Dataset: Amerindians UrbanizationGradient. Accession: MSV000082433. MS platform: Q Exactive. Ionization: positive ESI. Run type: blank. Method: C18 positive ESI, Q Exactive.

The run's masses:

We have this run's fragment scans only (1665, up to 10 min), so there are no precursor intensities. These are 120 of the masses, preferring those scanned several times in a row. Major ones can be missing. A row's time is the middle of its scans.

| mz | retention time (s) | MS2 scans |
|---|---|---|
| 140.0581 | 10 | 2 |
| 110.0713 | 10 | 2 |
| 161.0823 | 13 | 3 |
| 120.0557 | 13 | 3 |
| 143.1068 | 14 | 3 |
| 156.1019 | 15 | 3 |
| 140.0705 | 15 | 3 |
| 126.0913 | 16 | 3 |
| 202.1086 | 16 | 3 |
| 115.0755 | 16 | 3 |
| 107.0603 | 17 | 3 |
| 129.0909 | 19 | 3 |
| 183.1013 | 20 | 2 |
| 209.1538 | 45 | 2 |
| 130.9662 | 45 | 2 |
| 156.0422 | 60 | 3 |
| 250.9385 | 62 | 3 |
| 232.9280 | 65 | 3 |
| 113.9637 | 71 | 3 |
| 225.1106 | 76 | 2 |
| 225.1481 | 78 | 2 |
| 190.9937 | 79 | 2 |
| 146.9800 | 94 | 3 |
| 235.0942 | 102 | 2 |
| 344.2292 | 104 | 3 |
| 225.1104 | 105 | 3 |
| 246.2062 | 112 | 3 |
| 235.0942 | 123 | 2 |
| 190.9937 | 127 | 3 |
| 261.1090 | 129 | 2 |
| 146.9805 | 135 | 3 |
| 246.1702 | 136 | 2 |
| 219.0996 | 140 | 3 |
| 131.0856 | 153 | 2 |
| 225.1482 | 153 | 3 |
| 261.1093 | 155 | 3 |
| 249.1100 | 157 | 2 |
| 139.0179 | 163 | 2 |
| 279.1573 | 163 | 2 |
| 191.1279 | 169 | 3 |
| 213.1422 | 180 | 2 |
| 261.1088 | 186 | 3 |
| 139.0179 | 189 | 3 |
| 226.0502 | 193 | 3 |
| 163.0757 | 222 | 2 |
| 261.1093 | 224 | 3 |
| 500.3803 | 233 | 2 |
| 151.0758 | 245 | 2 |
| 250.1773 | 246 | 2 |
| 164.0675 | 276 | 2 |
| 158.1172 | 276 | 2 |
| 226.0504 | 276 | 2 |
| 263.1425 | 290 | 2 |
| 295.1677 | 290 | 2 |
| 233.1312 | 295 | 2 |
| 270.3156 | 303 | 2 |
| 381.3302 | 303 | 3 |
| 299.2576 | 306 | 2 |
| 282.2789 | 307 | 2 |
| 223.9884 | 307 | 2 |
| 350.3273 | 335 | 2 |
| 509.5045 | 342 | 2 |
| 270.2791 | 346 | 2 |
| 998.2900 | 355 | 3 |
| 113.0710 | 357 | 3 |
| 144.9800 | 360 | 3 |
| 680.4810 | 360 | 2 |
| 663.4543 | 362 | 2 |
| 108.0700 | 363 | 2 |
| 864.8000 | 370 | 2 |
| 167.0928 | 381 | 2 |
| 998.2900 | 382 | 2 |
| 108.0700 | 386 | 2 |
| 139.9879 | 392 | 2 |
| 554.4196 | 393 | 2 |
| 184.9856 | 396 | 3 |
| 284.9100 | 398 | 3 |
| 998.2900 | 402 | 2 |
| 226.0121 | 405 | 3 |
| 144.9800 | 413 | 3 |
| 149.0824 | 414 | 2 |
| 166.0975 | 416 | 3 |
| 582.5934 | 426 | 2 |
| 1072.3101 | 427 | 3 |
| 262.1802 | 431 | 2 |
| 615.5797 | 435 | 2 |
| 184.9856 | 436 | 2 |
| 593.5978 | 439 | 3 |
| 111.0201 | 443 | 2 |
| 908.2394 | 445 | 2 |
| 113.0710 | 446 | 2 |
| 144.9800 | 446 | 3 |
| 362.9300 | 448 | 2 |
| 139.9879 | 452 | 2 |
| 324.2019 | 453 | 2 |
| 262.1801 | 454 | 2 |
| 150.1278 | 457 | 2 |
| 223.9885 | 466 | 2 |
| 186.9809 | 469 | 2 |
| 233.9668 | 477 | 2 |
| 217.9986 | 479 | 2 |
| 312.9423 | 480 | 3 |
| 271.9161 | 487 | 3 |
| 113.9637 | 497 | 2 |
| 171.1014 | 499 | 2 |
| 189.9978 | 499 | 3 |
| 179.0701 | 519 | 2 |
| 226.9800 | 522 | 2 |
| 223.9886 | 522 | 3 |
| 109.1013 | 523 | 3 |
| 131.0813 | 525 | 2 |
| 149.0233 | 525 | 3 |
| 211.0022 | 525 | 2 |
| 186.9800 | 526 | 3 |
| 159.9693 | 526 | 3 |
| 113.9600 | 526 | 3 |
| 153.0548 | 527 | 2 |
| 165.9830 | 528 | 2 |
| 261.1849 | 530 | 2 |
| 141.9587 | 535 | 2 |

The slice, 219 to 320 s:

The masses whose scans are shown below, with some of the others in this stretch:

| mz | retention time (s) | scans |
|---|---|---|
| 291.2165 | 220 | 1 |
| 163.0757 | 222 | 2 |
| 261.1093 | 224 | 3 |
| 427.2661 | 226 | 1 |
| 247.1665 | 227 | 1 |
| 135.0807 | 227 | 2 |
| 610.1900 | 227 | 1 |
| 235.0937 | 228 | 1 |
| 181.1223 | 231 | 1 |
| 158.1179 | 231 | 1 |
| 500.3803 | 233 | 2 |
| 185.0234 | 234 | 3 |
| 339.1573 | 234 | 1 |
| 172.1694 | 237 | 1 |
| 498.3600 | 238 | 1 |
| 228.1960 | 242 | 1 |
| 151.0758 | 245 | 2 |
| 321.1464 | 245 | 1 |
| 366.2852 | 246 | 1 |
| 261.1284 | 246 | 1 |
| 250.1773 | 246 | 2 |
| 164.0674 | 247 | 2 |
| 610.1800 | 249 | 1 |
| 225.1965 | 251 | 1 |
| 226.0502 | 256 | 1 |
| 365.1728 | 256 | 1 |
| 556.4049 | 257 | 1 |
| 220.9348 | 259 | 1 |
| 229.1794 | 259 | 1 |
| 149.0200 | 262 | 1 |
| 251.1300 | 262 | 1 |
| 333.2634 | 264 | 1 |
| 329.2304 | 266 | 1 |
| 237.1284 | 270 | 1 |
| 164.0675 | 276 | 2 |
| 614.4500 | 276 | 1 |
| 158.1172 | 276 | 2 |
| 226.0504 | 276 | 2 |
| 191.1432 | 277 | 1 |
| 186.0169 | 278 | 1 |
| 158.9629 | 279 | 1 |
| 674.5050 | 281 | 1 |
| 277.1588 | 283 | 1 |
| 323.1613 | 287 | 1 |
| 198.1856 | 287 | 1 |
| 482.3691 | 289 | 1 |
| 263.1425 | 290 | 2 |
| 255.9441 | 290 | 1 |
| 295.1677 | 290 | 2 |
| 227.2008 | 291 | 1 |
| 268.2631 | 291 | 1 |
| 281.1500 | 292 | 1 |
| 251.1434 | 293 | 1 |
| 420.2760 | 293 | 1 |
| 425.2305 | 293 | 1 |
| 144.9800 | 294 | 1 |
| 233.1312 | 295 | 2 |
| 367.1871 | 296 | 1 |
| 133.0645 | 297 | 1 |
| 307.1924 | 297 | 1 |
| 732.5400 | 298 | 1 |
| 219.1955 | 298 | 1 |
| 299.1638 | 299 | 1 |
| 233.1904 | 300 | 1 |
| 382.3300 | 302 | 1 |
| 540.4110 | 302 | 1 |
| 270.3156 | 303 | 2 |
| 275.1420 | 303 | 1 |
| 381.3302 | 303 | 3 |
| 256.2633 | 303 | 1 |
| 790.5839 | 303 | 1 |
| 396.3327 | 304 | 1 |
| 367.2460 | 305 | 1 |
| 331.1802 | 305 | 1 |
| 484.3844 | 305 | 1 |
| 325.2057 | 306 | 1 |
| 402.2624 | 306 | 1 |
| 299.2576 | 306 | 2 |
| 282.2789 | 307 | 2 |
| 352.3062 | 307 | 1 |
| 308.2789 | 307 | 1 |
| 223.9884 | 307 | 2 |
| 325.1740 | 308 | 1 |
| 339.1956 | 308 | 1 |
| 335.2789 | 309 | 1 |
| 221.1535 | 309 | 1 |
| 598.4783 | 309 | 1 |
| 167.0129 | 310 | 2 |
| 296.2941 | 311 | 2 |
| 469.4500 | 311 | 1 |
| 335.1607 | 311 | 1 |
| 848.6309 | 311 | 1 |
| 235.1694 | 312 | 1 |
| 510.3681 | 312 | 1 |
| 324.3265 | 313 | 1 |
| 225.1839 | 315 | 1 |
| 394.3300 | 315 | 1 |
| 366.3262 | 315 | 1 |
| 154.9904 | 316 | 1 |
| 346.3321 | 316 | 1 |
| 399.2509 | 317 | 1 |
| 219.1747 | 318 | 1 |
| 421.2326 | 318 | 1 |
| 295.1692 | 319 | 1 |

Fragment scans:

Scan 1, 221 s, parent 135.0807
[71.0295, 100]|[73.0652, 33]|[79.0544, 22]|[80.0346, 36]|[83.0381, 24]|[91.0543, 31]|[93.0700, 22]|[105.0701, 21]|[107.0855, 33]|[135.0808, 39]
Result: Composition C9H11O+; not identified further.

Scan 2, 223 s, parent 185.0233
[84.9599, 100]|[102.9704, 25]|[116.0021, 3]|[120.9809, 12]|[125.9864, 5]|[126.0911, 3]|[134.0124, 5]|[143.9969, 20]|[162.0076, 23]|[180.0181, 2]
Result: Reads as calcium adduct ion (CaC5H9N2O3+). (p = 0.93)

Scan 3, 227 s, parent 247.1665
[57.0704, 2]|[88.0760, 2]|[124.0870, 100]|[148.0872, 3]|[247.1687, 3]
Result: Composition C12H19N6+; not identified further. (p = 0.97).
Fragment ions:
- 124.0870 C6H10N3+
- 247.1687 precursor

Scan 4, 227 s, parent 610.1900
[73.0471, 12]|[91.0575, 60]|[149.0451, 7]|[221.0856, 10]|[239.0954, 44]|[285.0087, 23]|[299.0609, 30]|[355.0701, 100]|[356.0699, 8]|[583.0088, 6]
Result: Reads as siloxane background ion. (p = 0.95)

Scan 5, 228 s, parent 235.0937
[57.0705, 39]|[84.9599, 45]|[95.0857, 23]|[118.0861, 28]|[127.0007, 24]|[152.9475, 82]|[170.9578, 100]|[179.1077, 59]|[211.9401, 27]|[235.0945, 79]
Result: Ion formula probably C11H16NaO4+. Another ion of the same compound would help confirm this.

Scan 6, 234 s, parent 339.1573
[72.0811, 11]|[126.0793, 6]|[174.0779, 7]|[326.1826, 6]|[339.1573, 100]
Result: Ion formula probably C19H24NaO4+. Another ion of the same compound would help confirm this.

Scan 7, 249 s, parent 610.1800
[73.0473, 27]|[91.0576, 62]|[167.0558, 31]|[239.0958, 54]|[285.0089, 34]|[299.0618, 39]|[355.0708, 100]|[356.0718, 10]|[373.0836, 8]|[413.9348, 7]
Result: Reads as siloxane background ion. (p = 0.95)

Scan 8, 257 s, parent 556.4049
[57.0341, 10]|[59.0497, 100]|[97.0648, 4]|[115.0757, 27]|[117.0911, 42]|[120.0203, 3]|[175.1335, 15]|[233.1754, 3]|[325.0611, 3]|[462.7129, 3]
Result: Ion C27H58NO10+, likely [M+NH4]+ of C27H54O10; structure open. (p = 0.95). Class: Organooxygen compounds.
Candidates for C27H54O10 [M+NH4]+, with the chance of each:
- CC(O)COC(C)COC(C)COC(C)COC(C)COC(C)COC(C)COC(C)COCC1CO1 (in silico) 0.11
- CC(CO)OCC(C)OCC(C)OCC(C)OCC(C)OCC(C)OCC(C)OCC(C)OCC1CO1 (in silico) 0.03
- other 0.86
Fragment ions:
- 57.0341 C3H5O+
- 59.0497 C3H7O+
- 97.0648 C6H9O+
- 115.0757 C6H11O2+
- 117.0911 C6H13O2+
- 175.1335 C9H19O3+

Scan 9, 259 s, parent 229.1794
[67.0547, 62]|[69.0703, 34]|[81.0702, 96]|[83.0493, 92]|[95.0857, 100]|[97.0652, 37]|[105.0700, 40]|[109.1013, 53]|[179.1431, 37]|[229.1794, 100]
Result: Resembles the [M+H]+ spectrum of FA 18:2;O (m/z 297.2424); the precursor differs by -C5H8. That gives C13H24O3 ([M+H]+). The link is tentative.
Fragment ions:
- 67.0547 C5H7+
- 69.0703 C5H9+
- 81.0702 C6H9+
- 83.0493 C5H7O+
- 95.0857 C7H11+
- 97.0652 C6H9O+
- 105.0700 C8H9+
- 109.1013 C8H13+
- 229.1794 precursor

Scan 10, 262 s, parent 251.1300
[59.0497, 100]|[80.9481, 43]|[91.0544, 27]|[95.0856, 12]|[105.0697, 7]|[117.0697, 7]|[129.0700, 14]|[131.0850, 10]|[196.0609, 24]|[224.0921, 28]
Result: Fragments with one fitting formula: 131.0850 C10H11+, 129.0700 C10H9+, 117.0697 C9H9+, 105.0697 C8H9+, 95.0856 C7H11+, 91.0544 C7H7+, 59.0497 C3H7O+. Possible markers: 91.0544 (benzyl or tropylium).

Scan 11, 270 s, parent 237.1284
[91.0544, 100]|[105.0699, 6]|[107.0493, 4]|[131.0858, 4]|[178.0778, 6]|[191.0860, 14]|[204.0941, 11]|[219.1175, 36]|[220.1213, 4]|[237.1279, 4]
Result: Composition C17H17O+; not identified further. (p = 1.00).
Fragment ions:
- 91.0544 C7H7+
- 105.0699 C8H9+
- 131.0858 C10H11+
- 191.0860 C15H11+ (C2H6O lost)
- 204.0941 C16H12+•
- 219.1175 C17H15+ (H2O lost)
- 237.1279 precursor

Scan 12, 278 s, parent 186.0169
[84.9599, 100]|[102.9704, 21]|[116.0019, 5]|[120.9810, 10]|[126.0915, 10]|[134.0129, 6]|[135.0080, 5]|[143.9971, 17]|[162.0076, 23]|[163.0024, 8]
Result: Reads as calcium adduct ion (CaC4H8N3O3+). (p = 0.61)

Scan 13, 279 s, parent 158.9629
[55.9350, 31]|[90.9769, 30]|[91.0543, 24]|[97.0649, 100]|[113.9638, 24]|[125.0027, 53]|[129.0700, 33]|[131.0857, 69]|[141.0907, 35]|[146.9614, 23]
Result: Reads as salt cluster ion. (p = 0.97)

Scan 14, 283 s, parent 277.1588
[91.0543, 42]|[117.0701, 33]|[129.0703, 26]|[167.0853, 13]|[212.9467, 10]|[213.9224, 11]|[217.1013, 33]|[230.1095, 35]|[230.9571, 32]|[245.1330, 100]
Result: Ion formula probably C20H21O+. Another ion of the same compound would help confirm this. (p = 0.86).
Fragment ions:
- 91.0543 C7H7+
- 117.0701 C9H9+
- 129.0703 C10H9+
- 167.0853 C13H11+
- 217.1013 C17H13+ (C3H8O lost)
- 230.1095 C18H14+•
- 245.1330 C19H17+ (CH4O lost)

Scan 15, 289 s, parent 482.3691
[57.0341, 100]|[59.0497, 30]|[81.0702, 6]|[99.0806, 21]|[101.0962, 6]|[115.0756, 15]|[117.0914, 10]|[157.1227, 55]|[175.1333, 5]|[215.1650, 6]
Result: Ion C24H52NO8+, likely [M+NH4]+ of C24H48O8; structure open. (p = 0.88). Class: Organooxygen compounds.
Candidates for C24H48O8 [M+NH4]+, with the chance of each:
- C=CCOCC(C)OCC(C)OCC(C)OCC(C)OCC(C)OCC(C)OCC(C)O (in silico) 0.22
- other 0.78
Fragment ions:
- 57.0341 C3H5O+
- 59.0497 C3H7O+
- 81.0702 C6H9+
- 99.0806 C6H11O+
- 101.0962 C6H13O+
- 115.0756 C6H11O2+
- 117.0914 C6H13O2+
- 157.1227 C9H17O2+
- 175.1333 C9H19O3+
- 215.1650 C12H23O3+

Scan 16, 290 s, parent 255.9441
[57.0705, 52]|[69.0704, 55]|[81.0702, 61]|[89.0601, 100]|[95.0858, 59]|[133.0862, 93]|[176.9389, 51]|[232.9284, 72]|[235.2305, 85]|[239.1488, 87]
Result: Not annotated.

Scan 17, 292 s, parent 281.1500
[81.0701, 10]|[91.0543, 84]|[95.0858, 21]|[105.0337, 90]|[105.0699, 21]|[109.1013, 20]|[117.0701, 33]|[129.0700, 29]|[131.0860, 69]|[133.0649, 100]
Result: Fragments with one fitting formula: 131.0860 C10H11+, 129.0700 C10H9+, 117.0701 C9H9+, 109.1013 C8H13+, 105.0699 C8H9+, 95.0858 C7H11+, 91.0543 C7H7+, 81.0701 C6H9+. Possible markers: 91.0543 (benzyl or tropylium).

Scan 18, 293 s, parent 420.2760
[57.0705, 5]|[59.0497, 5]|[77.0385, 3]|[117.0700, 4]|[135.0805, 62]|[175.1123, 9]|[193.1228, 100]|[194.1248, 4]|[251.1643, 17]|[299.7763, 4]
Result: Likely CC(O)COc1ccc(C(C)(C)c2ccc(OCC(C)OCC(C)O)cc2)cc1 (C24H34O5, [M+NH4]+). (p = 0.71). Class: Benzene and substituted derivatives.
Candidates for C24H34O5 [M+NH4]+, with the chance of each:
- CC(O)COc1ccc(C(C)(C)c2ccc(OCC(C)OCC(C)O)cc2)cc1 0.71
- other 0.29
Fragment ions:
- 57.0705 C4H9+
- 59.0497 C3H7O+
- 117.0700 C9H9+
- 135.0805 C9H11O+
- 175.1123 C12H15O+
- 193.1228 C12H17O2+ (*C(C)(C)c1ccc(OCC(C)O)cc1)
- 251.1643 C15H23O3+ (*C(C)(C)c1ccc(OCC(C)OCC(C)O)cc1)

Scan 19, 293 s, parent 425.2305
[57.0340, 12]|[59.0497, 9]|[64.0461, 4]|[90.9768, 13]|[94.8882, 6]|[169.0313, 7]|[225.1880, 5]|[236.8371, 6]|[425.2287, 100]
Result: Elutes with scan 18, and together they fit one molecule, C24H34O5, as [M+NH4]+ there and [M+Na]+ here. The ion is then C24H34NaO5+.

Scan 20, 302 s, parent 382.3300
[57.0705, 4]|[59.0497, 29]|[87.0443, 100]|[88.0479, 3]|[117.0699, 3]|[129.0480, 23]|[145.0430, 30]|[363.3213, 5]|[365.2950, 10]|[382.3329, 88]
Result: Fragments with one fitting formula: 87.0443 C4H7O2+, 59.0497 C3H7O+.

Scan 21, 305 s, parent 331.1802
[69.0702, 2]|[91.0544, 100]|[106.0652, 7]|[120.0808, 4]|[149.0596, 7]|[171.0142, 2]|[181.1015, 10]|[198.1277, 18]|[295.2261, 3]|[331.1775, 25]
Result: Ion C22H23N2O+, likely [M+H]+ of C22H22N2O; structure open. (p = 0.95).
Fragment ions:
- 91.0544 C7H7+
- 106.0652 C7H8N+
- 120.0808 C8H10N+
- 181.1015 C14H13+
- 198.1277 C14H16N+
- 331.1775 precursor

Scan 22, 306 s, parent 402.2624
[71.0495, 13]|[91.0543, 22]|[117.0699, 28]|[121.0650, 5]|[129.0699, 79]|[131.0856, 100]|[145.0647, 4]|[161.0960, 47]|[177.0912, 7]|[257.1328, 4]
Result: Ion formula probably C24H36NO4+. A better scan would help confirm this. (p = 0.87).
Fragment ions:
- 71.0495 C4H7O+
- 91.0543 C7H7+
- 117.0699 C9H9+
- 121.0650 C8H9O+
- 129.0699 C10H9+
- 131.0856 C10H11+
- 145.0647 C10H9O+
- 161.0960 C11H13O+
- 177.0912 C11H13O2+

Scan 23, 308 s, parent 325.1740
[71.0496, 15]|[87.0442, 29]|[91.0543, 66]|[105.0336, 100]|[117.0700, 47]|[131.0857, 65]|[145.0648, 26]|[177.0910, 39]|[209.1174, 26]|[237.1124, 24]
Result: Ion formula probably C16H25N2O5+. The call may need more than this one scan. (p = 0.58).
Fragment ions:
- 71.0496 C4H7O+
- 87.0442 C4H7O2+
- 91.0543 C7H7+
- 105.0336 C7H5O+
- 117.0700 C9H9+
- 131.0857 C10H11+
- 145.0648 C10H9O+
- 177.0910 C11H13O2+
- 209.1174 C12H17O3+
- 237.1124 C13H17O4+ (C3H8N2O lost)

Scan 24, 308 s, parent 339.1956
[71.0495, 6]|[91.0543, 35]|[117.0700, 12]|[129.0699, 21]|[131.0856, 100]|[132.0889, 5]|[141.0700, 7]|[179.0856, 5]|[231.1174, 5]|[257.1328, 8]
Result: Ion C22H27O3+, likely [M+H]+ of C22H26O3; structure open. (p = 0.76).
Fragment ions:
- 71.0495 C4H7O+
- 91.0543 C7H7+
- 117.0700 C9H9+
- 129.0699 C10H9+
- 131.0856 C10H11+
- 141.0700 C11H9+
- 179.0856 C14H11+
- 257.1328 C20H17+

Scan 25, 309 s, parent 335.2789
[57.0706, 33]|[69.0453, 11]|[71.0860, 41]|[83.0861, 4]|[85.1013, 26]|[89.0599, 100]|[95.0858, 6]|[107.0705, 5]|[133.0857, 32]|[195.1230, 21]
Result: [M+H]+ of C18H38O5; a weak lead is 2-[2-[2-(2-decoxyethoxy)ethoxy]ethoxy]ethanol, CCCCCCCCCCOCCOCCOCCOCCO or something close to it. (p = 0.69). Class: Organooxygen compounds.
Fragment ions:
- 57.0706 C4H9+
- 71.0860 C5H11+
- 83.0861 C6H11+
- 85.1013 C6H13+
- 95.0858 C7H11+
- 107.0705 C4H11O3+
- 195.1230 C8H19O5+

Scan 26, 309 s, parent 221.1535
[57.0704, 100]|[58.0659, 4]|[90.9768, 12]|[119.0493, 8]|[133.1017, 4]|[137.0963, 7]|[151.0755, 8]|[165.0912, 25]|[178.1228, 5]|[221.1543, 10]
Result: Likely 2,6-Di-tert-butyl-1,4-benzoquinone, CC(C)(C)C1=CC(=O)C=C(C(C)(C)C)C1=O (C14H20O2, [M+H]+). (p = 0.78). Class: Prenol lipids.
Candidates for C14H20O2 [M+H]+, with the chance of each:
- 2,6-Di-tert-butyl-1,4-benzoquinone, CC(C)(C)C1=CC(=O)C=C(C(C)(C)C)C1=O 0.78
- CC(C)(C)C1=CC(=O)C(C(C)(C)C)=CC1=O 0.08
- other 0.14
Fragment ions:
- 57.0704 C4H9+ (*C(C)(C)C)
- 119.0493 C8H7O+
- 133.1017 C10H13+ (C4H8O2 lost)
- 137.0963 C9H13O+ (C5H8O lost)
- 151.0755 C9H11O2+ (C5H10 lost)
- 165.0912 C10H13O2+ (*C1=CC(=O)C=C(C(C)(C)C)C1=O)
- 221.1543 precursor

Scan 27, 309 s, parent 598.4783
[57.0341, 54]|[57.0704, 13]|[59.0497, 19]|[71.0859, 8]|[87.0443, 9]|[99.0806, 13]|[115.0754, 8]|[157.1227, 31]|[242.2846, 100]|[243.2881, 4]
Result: Fragments with one fitting formula: 87.0443 C4H7O2+, 71.0859 C5H11+, 59.0497 C3H7O+, 57.0704 C4H9+, 57.0341 C3H5O+.

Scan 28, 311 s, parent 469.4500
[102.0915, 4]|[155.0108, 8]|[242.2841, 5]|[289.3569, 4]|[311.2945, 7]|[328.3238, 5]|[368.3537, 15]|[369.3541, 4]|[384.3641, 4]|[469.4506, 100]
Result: No confident match or formula.

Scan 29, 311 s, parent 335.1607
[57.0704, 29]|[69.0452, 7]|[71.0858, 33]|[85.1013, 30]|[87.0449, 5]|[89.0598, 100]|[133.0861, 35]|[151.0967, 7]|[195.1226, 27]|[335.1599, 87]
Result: Ranked ion formulas (unconfirmed): C17H23N2O5+ 0.69. Top candidate: [M+H]+ of C17H22N2O5. If C17H23N2O5+: fragment formulas: 151.0967 C6H15O4+, 87.0449 C4H7O2+, 85.1013 C6H13+, 71.0858 C5H11+, 69.0452 C3H5N2+, 57.0704 C4H9+.

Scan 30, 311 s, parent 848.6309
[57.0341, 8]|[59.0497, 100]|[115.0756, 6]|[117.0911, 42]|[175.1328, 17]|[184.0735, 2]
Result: Likely CC(O)COC(C)COC(C)COC(C)COC(C)COC(C)COC(C)COC(C)COC(C)COC(C)COC(C)COC(C)COC(C)COC(C)CO (C42H86O15, [M+NH4]+). (p = 0.80). Class: Organooxygen compounds.
Candidates for C42H86O15 [M+NH4]+, with the chance of each:
- CC(O)COC(C)COC(C)COC(C)COC(C)COC(C)COC(C)COC(C)COC(C)COC(C)COC(C)COC(C)COC(C)COC(C)CO 0.80
- other 0.20
Fragment ions:
- 57.0341 C3H5O+
- 59.0497 C3H7O+
- 115.0756 C6H11O2+
- 117.0911 C6H13O2+
- 175.1328 C9H19O3+

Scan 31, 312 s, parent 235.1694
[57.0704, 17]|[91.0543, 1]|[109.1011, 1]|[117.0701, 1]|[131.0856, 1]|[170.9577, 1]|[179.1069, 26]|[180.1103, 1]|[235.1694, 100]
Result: [M+H]+ of C15H22O2; a weak lead is 3,5-Ditert-butyl-4-hydroxybenzaldehyde, CC(C)(C)c1cc(C=O)cc(C(C)(C)C)c1O or something close to it. (p = 0.58).
Candidates for C15H22O2 [M+H]+, with the chance of each:
- 3,5-Ditert-butyl-4-hydroxybenzaldehyde, CC(C)(C)c1cc(C=O)cc(C(C)(C)C)c1O 0.44
- 3,5-Di-tert-butylsalicylaldehyde, CC(C)(C)c1cc(C=O)c(O)c(C(C)(C)C)c1 0.06
- other 0.50
Fragment ions:
- 57.0704 C4H9+
- 91.0543 C7H7+
- 131.0856 C10H11+
- 179.1069 C11H15O2+ (C4H8 lost)
- 235.1694 precursor

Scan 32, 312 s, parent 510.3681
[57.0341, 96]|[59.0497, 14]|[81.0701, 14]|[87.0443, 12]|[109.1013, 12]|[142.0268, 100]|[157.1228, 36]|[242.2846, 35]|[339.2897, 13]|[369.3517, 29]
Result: Ion formula probably C29H53NO4P+. A better scan would help confirm this. (p = 0.63).
Candidates for C29H52NO4P [M+H]+, with the chance of each:
- CC(C)CCCC(C)C1CCC2C3CC=C4CC(OP(=O)(O)OCCN)CCC4(C)C3CCC12C 0.19
- other 0.81
Fragment ions:
- 57.0341 C3H5O+
- 59.0497 C3H7O+
- 81.0701 C6H9+
- 109.1013 C8H13+
- 142.0268 C2H9NO4P+
- 242.2846 C16H36N+
- 369.3517 C27H45+

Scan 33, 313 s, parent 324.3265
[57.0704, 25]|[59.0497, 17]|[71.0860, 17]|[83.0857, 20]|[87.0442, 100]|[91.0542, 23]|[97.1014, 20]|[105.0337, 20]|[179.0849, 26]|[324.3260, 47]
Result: Ion formula probably C21H42NO+. Another ion of the same compound would help confirm this. (p = 0.58).
Fragment ions:
- 57.0704 C4H9+
- 59.0497 C3H7O+
- 71.0860 C5H11+
- 83.0857 C6H11+
- 91.0542 C7H7+
- 97.1014 C7H13+
- 324.3260 precursor

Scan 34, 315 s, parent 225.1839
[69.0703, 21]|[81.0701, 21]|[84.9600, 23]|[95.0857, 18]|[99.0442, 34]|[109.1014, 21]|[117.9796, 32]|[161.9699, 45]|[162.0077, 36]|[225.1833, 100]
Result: Fragments with one fitting formula: 109.1014 C8H13+, 95.0857 C7H11+, 81.0701 C6H9+, 69.0703 C5H9+.

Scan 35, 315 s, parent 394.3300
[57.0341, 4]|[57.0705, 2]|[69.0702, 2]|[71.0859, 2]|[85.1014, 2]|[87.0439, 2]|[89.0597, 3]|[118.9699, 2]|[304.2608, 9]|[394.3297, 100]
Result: Fragments with one fitting formula: 89.0597 C4H9O2+, 87.0439 C4H7O2+, 85.1014 C6H13+, 71.0859 C5H11+, 69.0702 C5H9+, 57.0705 C4H9+, 57.0341 C3H5O+. Possible markers: 89.0597 (polyethylene glycol unit).

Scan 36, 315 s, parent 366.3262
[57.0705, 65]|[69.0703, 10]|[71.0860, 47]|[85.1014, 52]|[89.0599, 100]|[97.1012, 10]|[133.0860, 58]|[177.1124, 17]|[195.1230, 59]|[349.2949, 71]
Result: Fragments with one fitting formula: 97.1012 C7H13+, 89.0599 C4H9O2+, 85.1014 C6H13+, 71.0860 C5H11+, 69.0703 C5H9+, 57.0705 C4H9+. Possible markers: 89.0599 (polyethylene glycol unit).

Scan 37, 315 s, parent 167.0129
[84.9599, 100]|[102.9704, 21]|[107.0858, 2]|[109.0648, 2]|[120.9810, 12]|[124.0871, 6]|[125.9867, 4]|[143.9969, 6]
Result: Reads as inorganic or metal-containing ion. (p = 0.80)

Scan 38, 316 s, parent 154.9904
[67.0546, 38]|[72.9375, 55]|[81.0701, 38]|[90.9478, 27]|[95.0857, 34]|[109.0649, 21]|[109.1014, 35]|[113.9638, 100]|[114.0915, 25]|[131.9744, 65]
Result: Reads as iron adduct ion (FeC4H7N2O+). (p = 0.93)

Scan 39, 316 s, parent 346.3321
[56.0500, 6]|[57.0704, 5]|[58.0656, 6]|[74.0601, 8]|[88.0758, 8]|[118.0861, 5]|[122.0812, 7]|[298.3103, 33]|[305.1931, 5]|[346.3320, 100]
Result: Composition C20H44NO3+; not identified further. (p = 0.98). Class: Organonitrogen compounds.
Fragment ions:
- 56.0500 C3H6N+
- 57.0704 C4H9+
- 58.0656 C3H8N+
- 74.0601 C3H8NO+
- 88.0758 C4H10NO+
- 118.0861 C5H12NO2+
- 122.0812 C4H12NO3+
- 298.3103 C19H40NO+ (CH4O2 lost)
- 346.3320 precursor

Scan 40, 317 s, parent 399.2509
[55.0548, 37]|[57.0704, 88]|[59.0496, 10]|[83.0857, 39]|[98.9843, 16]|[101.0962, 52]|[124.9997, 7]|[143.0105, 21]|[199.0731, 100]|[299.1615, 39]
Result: Tri(butoxyethyl)phosphate, CCCCOCCOP(=O)(OCCOCCCC)OCCOCCCC; C18H39O7P, [M+H]+. No standard was run. (p = 0.97). Class: Organic phosphoric acids and derivatives.
Candidates for C18H39O7P [M+H]+, with the chance of each:
- Tri(butoxyethyl)phosphate, CCCCOCCOP(=O)(OCCOCCCC)OCCOCCCC 0.97
- other 0.03
Fragment ions:
- 55.0548 C4H7+
- 57.0704 C4H9+ (*CCCC)
- 59.0496 C3H7O+
- 83.0857 C6H11+
- 98.9843 H4O4P+
- 101.0962 C6H13O+ (*CCOCCCC)
- 124.9997 C2H6O4P+
- 143.0105 C2H8O5P+
- 199.0731 C6H16O5P+
- 299.1615 C12H28O6P+ (*OP(=O)(OCCOCCCC)OCCOCCCC)

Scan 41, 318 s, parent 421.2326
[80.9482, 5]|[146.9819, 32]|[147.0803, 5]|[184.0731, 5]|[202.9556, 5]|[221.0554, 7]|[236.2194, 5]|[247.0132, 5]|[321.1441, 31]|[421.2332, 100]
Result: Appears at about the same time as scan 40, and the two masses fit one molecule, C18H39O7P, as [M+H]+ there and [M+Na]+ here. Tentatively Tri(butoxyethyl)phosphate, CCCCOCCOP(=O)(OCCOCCCC)OCCOCCCC (C18H39O7P, [M+Na]+). (p = 0.65). Class: Organic phosphoric acids and derivatives.
Candidates for C18H39O7P [M+Na]+, with the chance of each:
- Tri(butoxyethyl)phosphate, CCCCOCCOP(=O)(OCCOCCCC)OCCOCCCC 0.72
- other 0.28
Fragment ions:
- 146.9819 C2H5NaO4P+
- 147.0803 C10H11O+
- 221.0554 C6H15NaO5P+
- 321.1441 C12H27NaO6P+
- 421.2332 precursor

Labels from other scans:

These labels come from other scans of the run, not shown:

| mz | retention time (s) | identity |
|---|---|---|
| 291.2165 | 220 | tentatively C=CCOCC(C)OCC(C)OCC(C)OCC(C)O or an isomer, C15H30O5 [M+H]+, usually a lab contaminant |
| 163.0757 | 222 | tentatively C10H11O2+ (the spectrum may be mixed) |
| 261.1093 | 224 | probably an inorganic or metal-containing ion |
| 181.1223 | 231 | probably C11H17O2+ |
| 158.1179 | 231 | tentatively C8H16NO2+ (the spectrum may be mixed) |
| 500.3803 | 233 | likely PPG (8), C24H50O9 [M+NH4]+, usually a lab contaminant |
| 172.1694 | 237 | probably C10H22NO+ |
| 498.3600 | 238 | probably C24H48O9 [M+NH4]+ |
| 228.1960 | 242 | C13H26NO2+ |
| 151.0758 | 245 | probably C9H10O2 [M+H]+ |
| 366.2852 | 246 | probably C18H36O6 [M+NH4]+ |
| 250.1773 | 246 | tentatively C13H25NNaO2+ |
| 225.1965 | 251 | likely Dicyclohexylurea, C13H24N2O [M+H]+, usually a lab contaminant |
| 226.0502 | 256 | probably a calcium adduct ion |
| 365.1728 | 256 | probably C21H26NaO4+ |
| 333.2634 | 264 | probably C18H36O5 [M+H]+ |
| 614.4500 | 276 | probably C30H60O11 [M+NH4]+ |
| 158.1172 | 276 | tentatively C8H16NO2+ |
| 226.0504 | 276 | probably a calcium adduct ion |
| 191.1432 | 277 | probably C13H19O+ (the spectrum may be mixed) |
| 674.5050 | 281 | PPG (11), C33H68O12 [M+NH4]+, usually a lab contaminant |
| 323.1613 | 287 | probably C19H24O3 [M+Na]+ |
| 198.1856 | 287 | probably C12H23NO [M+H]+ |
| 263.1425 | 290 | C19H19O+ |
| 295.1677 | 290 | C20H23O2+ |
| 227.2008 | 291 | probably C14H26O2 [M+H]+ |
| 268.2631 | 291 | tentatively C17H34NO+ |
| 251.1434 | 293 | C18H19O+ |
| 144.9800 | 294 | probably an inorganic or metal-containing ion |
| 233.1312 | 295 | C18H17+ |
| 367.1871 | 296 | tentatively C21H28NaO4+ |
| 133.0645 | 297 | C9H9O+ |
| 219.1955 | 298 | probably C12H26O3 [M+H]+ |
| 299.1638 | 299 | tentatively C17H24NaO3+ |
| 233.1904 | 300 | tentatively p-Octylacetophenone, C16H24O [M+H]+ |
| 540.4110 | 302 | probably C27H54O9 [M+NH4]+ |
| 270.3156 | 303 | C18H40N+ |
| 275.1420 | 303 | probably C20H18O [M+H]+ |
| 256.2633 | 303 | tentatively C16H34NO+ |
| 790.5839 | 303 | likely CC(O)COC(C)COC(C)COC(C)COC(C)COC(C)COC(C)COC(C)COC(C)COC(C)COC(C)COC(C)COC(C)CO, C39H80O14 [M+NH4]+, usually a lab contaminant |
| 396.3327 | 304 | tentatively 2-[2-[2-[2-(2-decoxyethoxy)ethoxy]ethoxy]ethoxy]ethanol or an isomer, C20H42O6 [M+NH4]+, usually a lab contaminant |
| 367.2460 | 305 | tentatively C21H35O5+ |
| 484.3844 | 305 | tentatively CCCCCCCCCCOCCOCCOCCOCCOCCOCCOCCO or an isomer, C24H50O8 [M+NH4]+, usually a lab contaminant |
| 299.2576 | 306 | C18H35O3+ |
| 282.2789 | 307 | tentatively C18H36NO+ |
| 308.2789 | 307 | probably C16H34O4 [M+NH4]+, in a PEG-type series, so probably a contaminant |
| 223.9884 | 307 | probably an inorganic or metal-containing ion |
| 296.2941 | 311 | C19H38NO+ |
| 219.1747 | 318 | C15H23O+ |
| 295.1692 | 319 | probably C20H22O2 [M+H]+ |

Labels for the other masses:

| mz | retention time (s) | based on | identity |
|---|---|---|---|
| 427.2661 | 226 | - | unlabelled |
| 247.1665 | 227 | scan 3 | C12H19N6+ |
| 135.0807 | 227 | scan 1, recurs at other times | probably C9H11O+ (perhaps background, or a peak's tail) |
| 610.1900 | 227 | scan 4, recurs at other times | probably a siloxane background ion (perhaps background, or a peak's tail) |
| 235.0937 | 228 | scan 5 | tentatively C11H16NaO4+ |
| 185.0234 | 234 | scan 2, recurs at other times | probably a calcium adduct ion (perhaps background, or a peak's tail) |
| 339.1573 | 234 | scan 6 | tentatively C19H24NaO4+ |
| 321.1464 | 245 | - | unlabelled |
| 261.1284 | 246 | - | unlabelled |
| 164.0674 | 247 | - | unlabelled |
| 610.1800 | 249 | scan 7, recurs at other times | probably a siloxane background ion (perhaps background, or a peak's tail) |
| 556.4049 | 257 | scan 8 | probably C27H54O10 [M+NH4]+ |
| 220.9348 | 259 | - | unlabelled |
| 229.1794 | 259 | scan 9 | probably C13H24O3 [M+H]+ |
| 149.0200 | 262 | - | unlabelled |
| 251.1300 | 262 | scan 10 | unlabelled |
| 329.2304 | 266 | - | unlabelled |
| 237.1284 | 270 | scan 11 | C17H17O+ |
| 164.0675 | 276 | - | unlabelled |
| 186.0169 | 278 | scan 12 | probably a calcium adduct ion |
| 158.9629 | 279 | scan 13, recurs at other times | probably a salt cluster ion (perhaps background, or a peak's tail) |
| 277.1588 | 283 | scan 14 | tentatively C20H21O+ |
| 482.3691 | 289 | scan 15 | probably C24H48O8 [M+NH4]+ |
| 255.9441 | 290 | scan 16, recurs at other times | unlabelled (perhaps background, or a peak's tail) |
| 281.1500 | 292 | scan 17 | unlabelled |
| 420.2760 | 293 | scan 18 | likely CC(O)COc1ccc(C(C)(C)c2ccc(OCC(C)OCC(C)O)cc2)cc1, C24H34O5 [M+NH4]+, usually a lab contaminant |
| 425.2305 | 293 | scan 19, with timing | probably [M+Na]+ of the molecule that gives 420.2760 (C24H34O5), usually a lab contaminant |
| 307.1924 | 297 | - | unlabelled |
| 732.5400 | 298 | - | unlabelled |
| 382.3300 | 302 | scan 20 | unlabelled |
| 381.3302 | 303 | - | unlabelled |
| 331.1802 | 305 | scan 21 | probably C22H22N2O [M+H]+ |
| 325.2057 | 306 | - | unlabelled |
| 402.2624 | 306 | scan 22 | tentatively C24H36NO4+ |
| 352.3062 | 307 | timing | probably [M+NH4]+ of the molecule that gives 335.2789 (C18H38O5), usually a lab contaminant |
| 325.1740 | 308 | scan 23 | tentatively C16H25N2O5+ |
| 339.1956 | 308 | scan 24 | probably C22H26O3 [M+H]+ |
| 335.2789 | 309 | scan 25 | tentatively 2-[2-[2-(2-decoxyethoxy)ethoxy]ethoxy]ethanol or an isomer, C18H38O5 [M+H]+, usually a lab contaminant |
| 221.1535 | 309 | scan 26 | likely 2,6-Di-tert-butyl-1,4-benzoquinone, C14H20O2 [M+H]+, usually a lab contaminant |
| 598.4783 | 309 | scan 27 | unlabelled |
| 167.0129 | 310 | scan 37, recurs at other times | probably an inorganic or metal-containing ion (perhaps background, or a peak's tail) |
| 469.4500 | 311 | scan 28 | unlabelled |
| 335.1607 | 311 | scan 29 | unlabelled |
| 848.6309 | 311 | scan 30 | likely CC(O)COC(C)COC(C)COC(C)COC(C)COC(C)COC(C)COC(C)COC(C)COC(C)COC(C)COC(C)COC(C)COC(C)CO, C42H86O15 [M+NH4]+, usually a lab contaminant |
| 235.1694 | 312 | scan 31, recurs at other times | tentatively 3,5-Ditert-butyl-4-hydroxybenzaldehyde or an isomer, C15H22O2 [M+H]+, usually a lab contaminant (perhaps background, or a peak's tail) |
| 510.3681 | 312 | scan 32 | tentatively C29H53NO4P+ |
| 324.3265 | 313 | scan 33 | tentatively C21H42NO+ |
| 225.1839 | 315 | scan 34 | unlabelled |
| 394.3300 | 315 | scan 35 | unlabelled |
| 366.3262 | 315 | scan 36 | unlabelled |
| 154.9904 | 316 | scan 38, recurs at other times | probably an iron adduct ion (perhaps background, or a peak's tail) |
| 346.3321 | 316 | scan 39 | C20H44NO3+ |
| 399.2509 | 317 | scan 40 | Tri(butoxyethyl)phosphate, C18H39O7P [M+H]+, usually a lab contaminant |
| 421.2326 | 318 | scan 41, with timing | probably [M+Na]+ of the molecule that gives 399.2509 (Tri(butoxyethyl)phosphate), usually a lab contaminant |

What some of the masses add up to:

- At 293 s, 2 masses probably come from one molecule, likely CC(O)COc1ccc(C(C)(C)c2ccc(OCC(C)OCC(C)O)cc2)cc1 (C24H34O5), usually a lab contaminant: 420.2760 [M+NH4]+ and 425.2305 [M+Na]+.
- At 309 s, 2 masses probably come from one molecule, tentatively 2-[2-[2-(2-decoxyethoxy)ethoxy]ethoxy]ethanol or an isomer (C18H38O5), usually a lab contaminant: 335.2789 [M+H]+ and 352.3062 [M+NH4]+.
- At 317 s, 2 masses probably come from one molecule, Tri(butoxyethyl)phosphate (C18H39O7P), usually a lab contaminant: 399.2509 [M+H]+ and 421.2326 [M+Na]+.